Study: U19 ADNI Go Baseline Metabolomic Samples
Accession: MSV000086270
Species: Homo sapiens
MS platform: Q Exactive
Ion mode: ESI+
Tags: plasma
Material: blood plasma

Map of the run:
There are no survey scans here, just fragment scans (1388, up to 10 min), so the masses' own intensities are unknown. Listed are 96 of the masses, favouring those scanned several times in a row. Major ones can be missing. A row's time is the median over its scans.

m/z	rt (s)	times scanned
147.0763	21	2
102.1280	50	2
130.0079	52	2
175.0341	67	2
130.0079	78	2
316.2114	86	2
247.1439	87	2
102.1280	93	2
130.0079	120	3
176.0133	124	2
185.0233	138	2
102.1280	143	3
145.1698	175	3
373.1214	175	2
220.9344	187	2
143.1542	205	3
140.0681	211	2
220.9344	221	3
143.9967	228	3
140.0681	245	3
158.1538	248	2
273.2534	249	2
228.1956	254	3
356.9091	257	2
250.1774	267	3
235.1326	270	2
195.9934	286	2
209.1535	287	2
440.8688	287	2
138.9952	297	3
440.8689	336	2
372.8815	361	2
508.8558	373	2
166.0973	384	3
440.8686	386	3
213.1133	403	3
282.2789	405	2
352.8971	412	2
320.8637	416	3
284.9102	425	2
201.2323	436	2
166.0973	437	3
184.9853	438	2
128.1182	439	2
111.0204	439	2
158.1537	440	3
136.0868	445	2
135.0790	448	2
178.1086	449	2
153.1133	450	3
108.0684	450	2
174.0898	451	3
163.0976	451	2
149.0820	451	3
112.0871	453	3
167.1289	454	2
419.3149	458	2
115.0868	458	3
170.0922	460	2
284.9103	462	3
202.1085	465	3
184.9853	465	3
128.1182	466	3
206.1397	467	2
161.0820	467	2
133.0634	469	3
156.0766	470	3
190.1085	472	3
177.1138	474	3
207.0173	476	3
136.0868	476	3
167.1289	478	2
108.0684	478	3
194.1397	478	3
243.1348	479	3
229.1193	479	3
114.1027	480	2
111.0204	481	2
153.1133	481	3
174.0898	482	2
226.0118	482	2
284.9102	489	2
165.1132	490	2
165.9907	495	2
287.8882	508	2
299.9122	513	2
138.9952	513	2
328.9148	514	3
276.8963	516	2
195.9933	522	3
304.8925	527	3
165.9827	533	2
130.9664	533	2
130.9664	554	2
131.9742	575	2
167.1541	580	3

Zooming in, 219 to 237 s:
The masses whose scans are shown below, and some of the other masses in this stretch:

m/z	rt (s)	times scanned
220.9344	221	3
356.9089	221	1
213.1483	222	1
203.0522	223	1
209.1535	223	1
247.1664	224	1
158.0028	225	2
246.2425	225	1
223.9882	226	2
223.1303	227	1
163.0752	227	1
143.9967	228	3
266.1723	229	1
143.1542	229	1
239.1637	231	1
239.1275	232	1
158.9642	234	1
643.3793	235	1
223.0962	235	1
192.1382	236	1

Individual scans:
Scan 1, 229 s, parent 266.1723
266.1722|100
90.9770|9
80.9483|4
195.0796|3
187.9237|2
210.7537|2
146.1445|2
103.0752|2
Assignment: Ion formula C13H25NNaO3+; adduct and structure open. Another ion of the same compound would help confirm this.

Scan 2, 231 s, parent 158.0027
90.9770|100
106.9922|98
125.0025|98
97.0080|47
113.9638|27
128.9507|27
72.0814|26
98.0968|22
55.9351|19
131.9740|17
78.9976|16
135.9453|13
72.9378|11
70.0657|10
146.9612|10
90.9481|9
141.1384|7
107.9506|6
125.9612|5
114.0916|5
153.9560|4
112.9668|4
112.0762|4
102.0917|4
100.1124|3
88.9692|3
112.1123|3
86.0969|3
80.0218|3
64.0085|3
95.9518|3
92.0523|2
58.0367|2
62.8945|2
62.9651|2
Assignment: No confident match or formula.

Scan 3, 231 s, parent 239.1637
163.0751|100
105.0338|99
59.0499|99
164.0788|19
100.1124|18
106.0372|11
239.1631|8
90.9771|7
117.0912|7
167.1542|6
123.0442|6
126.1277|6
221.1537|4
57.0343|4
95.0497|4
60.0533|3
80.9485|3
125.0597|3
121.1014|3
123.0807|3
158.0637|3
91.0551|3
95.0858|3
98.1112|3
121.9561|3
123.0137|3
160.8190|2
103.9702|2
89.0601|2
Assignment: Best ion formula, uncertain: C14H23O3+. Another ion of the same compound would help confirm this. Estimated probability 0.83.
Peaks:
  57.0343 C3H5O+ (C11H18O2 lost)
  59.0499 C3H7O+ (C11H16O2 lost)
  105.0338 C7H5O+
  117.0912 C6H13O2+ (C8H10O lost)
  123.0442 C7H7O2+ (C7H16O lost)
  221.1537 C14H21O2+ (H2O lost)
  239.1631 precursor

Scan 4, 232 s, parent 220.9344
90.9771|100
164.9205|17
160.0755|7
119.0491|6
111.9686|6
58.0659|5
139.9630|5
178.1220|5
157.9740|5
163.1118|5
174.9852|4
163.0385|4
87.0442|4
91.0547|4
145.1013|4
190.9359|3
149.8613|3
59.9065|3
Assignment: Likely inorganic or metal-containing ion. Estimated probability 0.80.

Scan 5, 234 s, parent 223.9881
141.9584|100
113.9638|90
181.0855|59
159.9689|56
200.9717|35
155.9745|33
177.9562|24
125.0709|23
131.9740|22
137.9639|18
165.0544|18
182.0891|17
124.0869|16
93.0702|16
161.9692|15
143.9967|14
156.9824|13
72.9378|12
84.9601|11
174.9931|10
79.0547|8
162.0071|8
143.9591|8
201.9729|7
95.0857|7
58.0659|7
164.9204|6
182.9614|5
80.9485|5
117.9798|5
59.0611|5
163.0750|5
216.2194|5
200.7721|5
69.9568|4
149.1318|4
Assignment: Probably not a sample metabolite as such: iron adduct ion, FeC7H8N2O3+. Estimated probability 0.92.

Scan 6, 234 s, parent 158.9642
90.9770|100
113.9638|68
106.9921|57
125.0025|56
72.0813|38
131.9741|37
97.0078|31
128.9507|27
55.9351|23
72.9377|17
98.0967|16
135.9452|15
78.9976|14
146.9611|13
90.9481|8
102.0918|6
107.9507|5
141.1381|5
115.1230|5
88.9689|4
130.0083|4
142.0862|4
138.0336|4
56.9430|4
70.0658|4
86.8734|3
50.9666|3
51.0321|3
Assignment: Likely salt cluster ion. This scan alone may not settle the call. Estimated probability 0.78.

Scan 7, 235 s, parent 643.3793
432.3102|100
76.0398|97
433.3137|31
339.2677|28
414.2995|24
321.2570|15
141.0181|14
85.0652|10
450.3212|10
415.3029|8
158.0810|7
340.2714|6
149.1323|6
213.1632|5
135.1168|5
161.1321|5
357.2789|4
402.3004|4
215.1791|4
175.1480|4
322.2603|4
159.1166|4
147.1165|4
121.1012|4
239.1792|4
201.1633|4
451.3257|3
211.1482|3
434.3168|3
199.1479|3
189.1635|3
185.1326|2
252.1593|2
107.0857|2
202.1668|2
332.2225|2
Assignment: [M+NH4]+ of C32H51NO11; a weak lead is Glycochenodeoxycholic acid 3-glucuronide, CC(CCC(=O)NCC(=O)O)C1CCC2C3C(O)CC4CC(OC5OC(C(=O)O)C(O)C(O)C5O)CCC4(C)C3CCC12C or something close to it. Estimated probability 0.53. Class: Steroids and steroid derivatives.
Structure candidates for C32H51NO11 [M+NH4]+, most likely first:
  Glycochenodeoxycholic acid 3-glucuronide, CC(CCC(=O)NCC(=O)O)C1CCC2C3C(O)CC4CC(OC5OC(C(=O)O)C(O)C(O)C5O)CCC4(C)C3CCC12C, p=0.33
  something else, p=0.67
Peaks:
  76.0398 C2H6NO2+
  85.0652 C5H9O+
  135.1168 C10H15+
  141.0181 C6H5O4+
  149.1323 C11H17+
  158.0810 C7H12NO3+
  161.1321 C12H17+
  175.1480 C13H19+
  213.1632 C16H21+
  215.1791 C16H23+
  321.2570 C24H33+
  339.2677 C24H35O+
  357.2789 C24H37O2+
  402.3004 C25H40NO3+
  414.2995 C26H40NO3+
  432.3102 C26H42NO4+
  450.3212 C26H44NO5+ (C6H11NO6 lost)

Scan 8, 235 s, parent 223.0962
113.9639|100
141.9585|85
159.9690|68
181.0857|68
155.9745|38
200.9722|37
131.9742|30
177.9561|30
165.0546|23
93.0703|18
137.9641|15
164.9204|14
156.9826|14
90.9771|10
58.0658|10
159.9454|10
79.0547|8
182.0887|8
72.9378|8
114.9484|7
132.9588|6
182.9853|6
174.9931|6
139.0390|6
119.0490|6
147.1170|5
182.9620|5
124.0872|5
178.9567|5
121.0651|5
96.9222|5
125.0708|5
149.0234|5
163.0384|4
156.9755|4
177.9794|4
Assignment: Likely formula C12H14O4 ([M+H]+, ion C12H15O4+). Some main peaks are unassigned, so the spectrum may be mixed.

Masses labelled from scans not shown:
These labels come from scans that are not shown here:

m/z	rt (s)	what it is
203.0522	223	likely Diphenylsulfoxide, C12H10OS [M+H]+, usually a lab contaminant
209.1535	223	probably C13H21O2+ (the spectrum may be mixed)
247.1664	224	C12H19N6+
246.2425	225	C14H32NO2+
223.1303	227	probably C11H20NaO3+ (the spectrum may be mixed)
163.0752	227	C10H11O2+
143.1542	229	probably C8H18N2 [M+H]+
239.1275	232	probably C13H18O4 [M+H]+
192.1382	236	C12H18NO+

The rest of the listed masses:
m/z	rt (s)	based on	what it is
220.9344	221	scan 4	probably an inorganic or metal-containing ion
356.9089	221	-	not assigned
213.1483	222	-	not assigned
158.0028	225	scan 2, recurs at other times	not assigned (perhaps background, or a peak's tail)
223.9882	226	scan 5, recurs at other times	probably an iron adduct ion (perhaps background, or a peak's tail)
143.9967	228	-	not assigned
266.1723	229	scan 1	probably C13H25NNaO3+
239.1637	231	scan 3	tentatively C14H23O3+
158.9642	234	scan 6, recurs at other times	probably a salt cluster ion (perhaps background, or a peak's tail)
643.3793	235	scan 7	tentatively Glycochenodeoxycholic acid 3-glucuronide or an isomer, C32H51NO11 [M+NH4]+
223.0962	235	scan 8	probably C12H14O4 [M+H]+ (the spectrum may be mixed)